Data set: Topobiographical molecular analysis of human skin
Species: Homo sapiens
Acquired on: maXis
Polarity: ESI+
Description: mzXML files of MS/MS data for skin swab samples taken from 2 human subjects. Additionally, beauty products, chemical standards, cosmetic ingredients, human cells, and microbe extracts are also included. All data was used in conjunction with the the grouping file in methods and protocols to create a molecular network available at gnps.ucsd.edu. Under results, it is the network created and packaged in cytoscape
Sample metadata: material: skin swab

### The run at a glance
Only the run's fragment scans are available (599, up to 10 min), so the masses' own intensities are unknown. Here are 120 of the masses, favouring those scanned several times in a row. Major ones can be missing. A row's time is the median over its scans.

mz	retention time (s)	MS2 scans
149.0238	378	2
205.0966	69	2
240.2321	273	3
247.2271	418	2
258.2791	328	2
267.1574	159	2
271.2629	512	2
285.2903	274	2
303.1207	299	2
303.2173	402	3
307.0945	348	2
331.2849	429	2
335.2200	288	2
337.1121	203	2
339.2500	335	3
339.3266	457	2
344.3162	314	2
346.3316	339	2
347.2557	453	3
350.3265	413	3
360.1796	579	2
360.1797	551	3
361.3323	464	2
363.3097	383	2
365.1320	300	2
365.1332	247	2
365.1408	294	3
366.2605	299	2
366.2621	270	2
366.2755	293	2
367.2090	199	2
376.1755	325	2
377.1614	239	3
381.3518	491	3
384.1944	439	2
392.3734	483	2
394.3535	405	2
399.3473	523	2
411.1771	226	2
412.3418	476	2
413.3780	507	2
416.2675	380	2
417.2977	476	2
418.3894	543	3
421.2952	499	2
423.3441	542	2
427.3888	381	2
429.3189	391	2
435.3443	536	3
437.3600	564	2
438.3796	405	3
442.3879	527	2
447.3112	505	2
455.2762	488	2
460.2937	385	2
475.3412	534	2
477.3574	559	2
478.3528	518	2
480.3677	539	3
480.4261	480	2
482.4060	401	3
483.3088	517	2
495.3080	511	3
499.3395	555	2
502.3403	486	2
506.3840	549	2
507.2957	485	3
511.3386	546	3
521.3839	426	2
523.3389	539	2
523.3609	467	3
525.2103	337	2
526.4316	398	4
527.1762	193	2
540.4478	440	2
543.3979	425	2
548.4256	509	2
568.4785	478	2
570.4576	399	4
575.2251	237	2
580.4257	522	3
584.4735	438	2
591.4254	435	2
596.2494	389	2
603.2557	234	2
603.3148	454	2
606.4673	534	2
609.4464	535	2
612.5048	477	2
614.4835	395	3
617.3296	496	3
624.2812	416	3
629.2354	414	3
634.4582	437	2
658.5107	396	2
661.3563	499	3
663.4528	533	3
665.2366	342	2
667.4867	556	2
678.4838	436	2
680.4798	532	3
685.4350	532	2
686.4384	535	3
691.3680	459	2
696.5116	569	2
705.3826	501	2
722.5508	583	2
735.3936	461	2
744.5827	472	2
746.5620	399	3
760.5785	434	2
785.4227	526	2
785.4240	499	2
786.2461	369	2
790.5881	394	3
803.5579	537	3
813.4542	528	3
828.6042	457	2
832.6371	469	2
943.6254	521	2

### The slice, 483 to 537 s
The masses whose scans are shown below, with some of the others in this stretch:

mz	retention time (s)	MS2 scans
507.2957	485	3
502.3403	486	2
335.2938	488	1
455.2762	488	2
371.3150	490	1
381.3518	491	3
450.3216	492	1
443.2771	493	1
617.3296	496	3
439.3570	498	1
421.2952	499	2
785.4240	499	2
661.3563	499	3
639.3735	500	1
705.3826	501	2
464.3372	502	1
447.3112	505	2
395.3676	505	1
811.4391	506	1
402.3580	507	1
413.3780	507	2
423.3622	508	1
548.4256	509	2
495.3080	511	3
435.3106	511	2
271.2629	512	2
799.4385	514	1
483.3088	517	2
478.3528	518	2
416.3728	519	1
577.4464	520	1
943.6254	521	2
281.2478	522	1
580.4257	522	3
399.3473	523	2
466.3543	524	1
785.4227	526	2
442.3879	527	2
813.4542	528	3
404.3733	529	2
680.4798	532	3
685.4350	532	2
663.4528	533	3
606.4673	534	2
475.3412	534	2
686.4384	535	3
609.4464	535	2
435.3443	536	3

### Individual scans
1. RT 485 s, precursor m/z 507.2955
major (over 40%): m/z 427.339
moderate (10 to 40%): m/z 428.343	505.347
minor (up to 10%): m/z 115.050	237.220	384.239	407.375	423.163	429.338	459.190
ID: [M+Na]+ of C23H48O8S; a weak lead is CCCCCCCCCCCCCCCOCCOCCOCCOCCOS(=O)(=O)O or something close to it. Class: Organic sulfuric acids and derivatives. This scan alone may not settle the call.
Peaks:
427.339 C23H48NaO5+

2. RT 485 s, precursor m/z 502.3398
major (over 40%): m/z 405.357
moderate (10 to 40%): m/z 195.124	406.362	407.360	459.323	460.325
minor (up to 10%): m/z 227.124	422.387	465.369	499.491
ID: Elutes with scan 1, and the two masses fit one molecule, C23H48O8S, as [M+Na]+ there and [M+NH4]+ here. [M+NH4]+ of C23H48O8S; a weak lead is CCCCCCCCCCCCCCCOCCOCCOCCOCCOS(=O)(=O)O or something close to it. This scan alone may not settle the call.
Peaks:
405.357 C23H49O5+
227.124 C12H19O4+

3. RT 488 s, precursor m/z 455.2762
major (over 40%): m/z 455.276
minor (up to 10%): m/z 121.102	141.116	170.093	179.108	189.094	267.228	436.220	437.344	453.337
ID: Tentative composition C26H40NaO5+. This ion alone may not settle the call.

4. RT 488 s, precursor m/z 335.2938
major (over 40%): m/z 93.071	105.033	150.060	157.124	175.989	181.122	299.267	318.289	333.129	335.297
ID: Tentative composition C22H39O2+.

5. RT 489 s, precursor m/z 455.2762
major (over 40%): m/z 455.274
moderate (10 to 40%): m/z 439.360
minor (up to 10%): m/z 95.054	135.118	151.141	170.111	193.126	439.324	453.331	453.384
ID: Tentative composition C26H40NaO5+. This ion alone may not settle the call.

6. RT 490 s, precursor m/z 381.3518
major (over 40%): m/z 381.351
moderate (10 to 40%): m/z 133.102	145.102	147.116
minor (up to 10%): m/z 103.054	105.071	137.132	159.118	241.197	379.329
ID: Tentative composition C28H45+. This scan alone may not settle the call.

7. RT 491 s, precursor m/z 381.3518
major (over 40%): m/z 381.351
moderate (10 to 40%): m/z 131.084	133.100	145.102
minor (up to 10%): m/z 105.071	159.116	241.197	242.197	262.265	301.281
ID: Tentative composition C28H45+.

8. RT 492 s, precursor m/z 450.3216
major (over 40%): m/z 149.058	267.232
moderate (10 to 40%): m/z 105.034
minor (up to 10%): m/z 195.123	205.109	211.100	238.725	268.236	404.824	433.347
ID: C26H44NO5+; most likely C26H40O5 as [M+NH4]+. No structure assigned.
Peaks:
267.232 C17H31O2+
195.123 C8H19O5+
149.058 C9H9O2+
105.034 C7H5O+

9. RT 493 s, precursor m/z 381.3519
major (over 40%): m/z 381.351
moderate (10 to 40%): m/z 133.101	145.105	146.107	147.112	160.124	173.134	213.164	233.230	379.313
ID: Tentative composition C28H45+. This scan alone may not settle the call.

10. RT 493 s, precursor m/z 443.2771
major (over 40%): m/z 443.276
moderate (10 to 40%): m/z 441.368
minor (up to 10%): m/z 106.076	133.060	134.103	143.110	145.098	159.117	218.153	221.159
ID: The ion is C25H40NaO5+. This ion alone may not settle the call.

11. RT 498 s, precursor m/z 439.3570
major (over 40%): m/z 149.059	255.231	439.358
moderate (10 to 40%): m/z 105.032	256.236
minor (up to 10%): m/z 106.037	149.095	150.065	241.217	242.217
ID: Tentative composition C30H47O2+. This scan alone may not settle the call.
Peaks:
439.358 precursor
255.231 C16H31O2+
241.217 C15H29O2+
149.095 C10H13O+
149.059 C9H9O2+
105.032 C7H5O+

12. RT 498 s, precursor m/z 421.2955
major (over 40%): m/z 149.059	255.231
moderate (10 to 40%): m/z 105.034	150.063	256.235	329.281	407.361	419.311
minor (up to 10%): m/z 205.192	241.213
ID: Tentative composition C25H41O5+. This ion alone may not settle the call.
Peaks:
329.281 C23H37O+
255.231 C16H31O2+
241.213 C15H29O2+
205.192 C15H25+
149.059 C9H9O2+
105.034 C7H5O+

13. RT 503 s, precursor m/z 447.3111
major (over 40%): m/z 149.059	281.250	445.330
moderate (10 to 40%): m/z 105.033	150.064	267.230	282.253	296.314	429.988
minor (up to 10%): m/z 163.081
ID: Tentative composition C27H43O5+. This scan alone may not settle the call.

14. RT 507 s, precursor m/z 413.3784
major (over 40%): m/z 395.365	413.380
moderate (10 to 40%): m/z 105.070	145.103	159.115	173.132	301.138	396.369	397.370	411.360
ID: Tentative composition C29H49O+.

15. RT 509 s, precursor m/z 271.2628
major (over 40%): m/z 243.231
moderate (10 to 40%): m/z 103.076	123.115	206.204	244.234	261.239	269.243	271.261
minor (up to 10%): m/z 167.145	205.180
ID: C17H35O2+; most likely C17H34O2 as [M+H]+. No structure assigned. Class: Fatty Acyls.
Possible structures for C17H34O2 [M+H]+ (probability):
Ethyl pentadecanoate, CCCCCCCCCCCCCCC(=O)OCC: 38%
none of these: 62%
Peaks:
271.261 precursor
243.231 C15H31O2+
123.115 C9H15+
103.076 C5H11O2+

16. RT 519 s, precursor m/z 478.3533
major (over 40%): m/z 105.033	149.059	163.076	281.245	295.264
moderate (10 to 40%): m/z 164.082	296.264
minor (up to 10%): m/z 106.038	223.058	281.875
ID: Tentative composition C28H48NO5+.
Peaks:
295.264 C19H35O2+
281.245 C18H33O2+
223.058 C11H11O5+
163.076 C10H11O2+
149.059 C9H9O2+
105.033 C7H5O+

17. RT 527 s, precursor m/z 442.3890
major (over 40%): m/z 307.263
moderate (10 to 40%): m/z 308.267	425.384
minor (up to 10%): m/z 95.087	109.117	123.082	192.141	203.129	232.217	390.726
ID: Tentative composition C26H52NO4+. Some main peaks are unassigned, so the spectrum may be mixed.

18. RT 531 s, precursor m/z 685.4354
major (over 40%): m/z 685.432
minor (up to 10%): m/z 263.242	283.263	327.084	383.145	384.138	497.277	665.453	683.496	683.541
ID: Tentative composition C42H63NaO4P+. This ion alone may not settle the call.

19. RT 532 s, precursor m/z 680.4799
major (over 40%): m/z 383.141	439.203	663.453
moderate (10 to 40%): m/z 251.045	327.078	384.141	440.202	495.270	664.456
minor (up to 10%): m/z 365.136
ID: [M+NH4]+ of C42H63O4P, probably Tris(2,4-di-tert-butylphenyl)phosphate, CC(C)(C)c1ccc(OP(=O)(Oc2ccc(C(C)(C)C)cc2C(C)(C)C)Oc2ccc(C(C)(C)C)cc2C(C)(C)C)c(C(C)(C)C)c1.
Possible structures for C42H63O4P [M+NH4]+ (probability):
Tris(2,4-di-tert-butylphenyl)phosphate, CC(C)(C)c1ccc(OP(=O)(Oc2ccc(C(C)(C)C)cc2C(C)(C)C)Oc2ccc(C(C)(C)C)cc2C(C)(C)C)c(C(C)(C)C)c1: 83%
none of these: 17%
Peaks:
663.453 C42H64O4P+
439.203 C26H32O4P+
383.141 C22H24O4P+

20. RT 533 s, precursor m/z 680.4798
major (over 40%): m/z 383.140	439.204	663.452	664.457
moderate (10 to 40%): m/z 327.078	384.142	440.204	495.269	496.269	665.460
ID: [M+NH4]+ of C42H63O4P, probably Tris(2,4-di-tert-butylphenyl)phosphate, CC(C)(C)c1ccc(OP(=O)(Oc2ccc(C(C)(C)C)cc2C(C)(C)C)Oc2ccc(C(C)(C)C)cc2C(C)(C)C)c(C(C)(C)C)c1.
Possible structures for C42H63O4P [M+NH4]+ (probability):
Tris(2,4-di-tert-butylphenyl)phosphate, CC(C)(C)c1ccc(OP(=O)(Oc2ccc(C(C)(C)C)cc2C(C)(C)C)Oc2ccc(C(C)(C)C)cc2C(C)(C)C)c(C(C)(C)C)c1: 84%
none of these: 16%
Peaks:
663.452 C42H64O4P+
495.269 C30H40O4P+
439.204 C26H32O4P+
383.140 C22H24O4P+

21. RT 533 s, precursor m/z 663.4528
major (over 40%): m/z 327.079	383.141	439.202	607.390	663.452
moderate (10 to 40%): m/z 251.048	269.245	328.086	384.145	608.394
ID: Comes out with scan 19, and the two masses fit one molecule, C42H63O4P, as [M+NH4]+ there and [M+H]+ here. [M+H]+ of C42H63O4P, probably Tris(2,4-di-tert-butylphenyl)phosphate, CC(C)(C)c1ccc(OP(=O)(Oc2ccc(C(C)(C)C)cc2C(C)(C)C)Oc2ccc(C(C)(C)C)cc2C(C)(C)C)c(C(C)(C)C)c1. Class: Organic phosphoric acids and derivatives.
Possible structures for C42H63O4P [M+H]+ (probability):
Tris(2,4-di-tert-butylphenyl)phosphate, CC(C)(C)c1ccc(OP(=O)(Oc2ccc(C(C)(C)C)cc2C(C)(C)C)Oc2ccc(C(C)(C)C)cc2C(C)(C)C)c(C(C)(C)C)c1: 72%
none of these: 28%
Peaks:
663.452 precursor
607.390 C38H56O4P+
439.202 C26H32O4P+
383.141 C22H24O4P+

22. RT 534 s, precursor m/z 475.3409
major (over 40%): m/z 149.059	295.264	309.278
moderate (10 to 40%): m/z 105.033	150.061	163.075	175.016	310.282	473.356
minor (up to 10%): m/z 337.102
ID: [M+H]+ of C29H46O5; a weak lead is 2-[2-[(Z)-octadec-9-enoyl]oxyethoxy]ethyl benzoate, CCCCCCCCC=CCCCCCCCC(=O)OCCOCCOC(=O)c1ccccc1 or something close to it.
Peaks:
309.278 C20H37O2+
295.264 C19H35O2+
163.075 C10H11O2+
149.059 C9H9O2+
105.033 C7H5O+

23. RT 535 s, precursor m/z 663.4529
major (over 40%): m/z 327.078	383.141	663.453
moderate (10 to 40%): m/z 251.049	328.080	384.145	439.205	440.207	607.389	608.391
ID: Elutes with scan 19, and the two masses fit one molecule, C42H63O4P, as [M+NH4]+ there and [M+H]+ here. [M+H]+ of C42H63O4P, probably Tris(2,4-di-tert-butylphenyl)phosphate, CC(C)(C)c1ccc(OP(=O)(Oc2ccc(C(C)(C)C)cc2C(C)(C)C)Oc2ccc(C(C)(C)C)cc2C(C)(C)C)c(C(C)(C)C)c1. Class: Organic phosphoric acids and derivatives.
Possible structures for C42H63O4P [M+H]+ (probability):
Tris(2,4-di-tert-butylphenyl)phosphate, CC(C)(C)c1ccc(OP(=O)(Oc2ccc(C(C)(C)C)cc2C(C)(C)C)Oc2ccc(C(C)(C)C)cc2C(C)(C)C)c(C(C)(C)C)c1: 74%
none of these: 26%
Peaks:
663.453 precursor
607.389 C38H56O4P+
439.205 C26H32O4P+
383.141 C22H24O4P+

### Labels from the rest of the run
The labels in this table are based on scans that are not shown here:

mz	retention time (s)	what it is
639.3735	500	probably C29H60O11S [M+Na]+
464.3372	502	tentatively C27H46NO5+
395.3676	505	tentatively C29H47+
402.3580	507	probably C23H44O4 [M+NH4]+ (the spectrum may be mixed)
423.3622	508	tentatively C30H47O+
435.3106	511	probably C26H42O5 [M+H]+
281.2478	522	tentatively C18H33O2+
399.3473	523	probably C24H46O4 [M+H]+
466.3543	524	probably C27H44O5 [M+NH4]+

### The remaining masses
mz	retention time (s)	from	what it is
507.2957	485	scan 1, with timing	probably [M+Na]+ of the molecule that gives 502.3403 (tentatively CCCCCCCCCCCCCCCOCCOCCOCCOCCOS(=O)(=O)O or an isomer), usually a lab contaminant
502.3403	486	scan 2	tentatively CCCCCCCCCCCCCCCOCCOCCOCCOCCOS(=O)(=O)O or an isomer, C23H48O8S [M+NH4]+, usually a lab contaminant
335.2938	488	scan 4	tentatively C22H39O2+
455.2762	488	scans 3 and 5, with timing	probably [M+Na]+ of the molecule that gives 450.3216 (C26H40O5)
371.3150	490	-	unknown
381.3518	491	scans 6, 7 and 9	tentatively C28H45+
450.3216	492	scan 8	probably C26H40O5 [M+NH4]+
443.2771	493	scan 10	probably C25H40NaO5+
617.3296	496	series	probably an ethoxylated polymer, in a series 44.026 Da apart in neutral mass
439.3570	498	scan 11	tentatively C30H47O2+
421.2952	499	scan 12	tentatively C25H41O5+
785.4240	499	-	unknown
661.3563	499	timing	probably [M+2Na-H]+ of the molecule that gives 639.3735 (C29H60O11S)
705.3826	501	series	probably an ethoxylated polymer, in a series 44.026 Da apart in neutral mass
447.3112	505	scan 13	tentatively C27H43O5+
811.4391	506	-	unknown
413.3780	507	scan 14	tentatively C29H49O+
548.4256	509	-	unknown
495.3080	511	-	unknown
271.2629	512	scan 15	probably C17H34O2 [M+H]+
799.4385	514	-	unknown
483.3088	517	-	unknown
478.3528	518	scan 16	tentatively C28H48NO5+
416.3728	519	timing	probably [M+NH4]+ of the molecule that gives 399.3473 (C24H46O4)
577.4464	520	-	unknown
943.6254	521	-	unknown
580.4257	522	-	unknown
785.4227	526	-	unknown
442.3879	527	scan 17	tentatively C26H52NO4+ (the spectrum may be mixed)
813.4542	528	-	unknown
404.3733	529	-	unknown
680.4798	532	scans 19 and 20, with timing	probably [M+NH4]+ of the molecule that gives 663.4528 (likely Tris(2,4-di-tert-butylphenyl)phosphate), usually a lab contaminant
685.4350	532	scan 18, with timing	probably [M+Na]+ of the molecule that gives 663.4528 (likely Tris(2,4-di-tert-butylphenyl)phosphate), usually a lab contaminant
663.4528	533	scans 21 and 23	likely Tris(2,4-di-tert-butylphenyl)phosphate, C42H63O4P [M+H]+, usually a lab contaminant
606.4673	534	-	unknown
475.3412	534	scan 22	tentatively 2-[2-[(Z)-octadec-9-enoyl]oxyethoxy]ethyl benzoate or an isomer, C29H46O5 [M+H]+, usually a lab contaminant
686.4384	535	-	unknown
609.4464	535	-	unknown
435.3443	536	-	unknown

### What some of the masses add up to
- At 486 s, 2 masses probably come from one molecule, tentatively CCCCCCCCCCCCCCCOCCOCCOCCOCCOS(=O)(=O)O or an isomer (C23H48O8S), usually a lab contaminant: 502.3403 [M+NH4]+ and 507.2957 [M+Na]+.
- At 492 s, 2 masses probably come from one molecule, C26H40O5: 450.3216 [M+NH4]+ and 455.2762 [M+Na]+.
- At 500 s, 2 masses probably come from one molecule, C29H60O11S: 639.3735 [M+Na]+ and 661.3563 [M+2Na-H]+.
- At 523 s, 2 masses probably come from one molecule, C24H46O4: 399.3473 [M+H]+ and 416.3728 [M+NH4]+.
- At 533 s, 3 masses probably come from one molecule, likely Tris(2,4-di-tert-butylphenyl)phosphate (C42H63O4P), usually a lab contaminant: 663.4528 [M+H]+, 685.4350 [M+Na]+ and 680.4798 [M+NH4]+.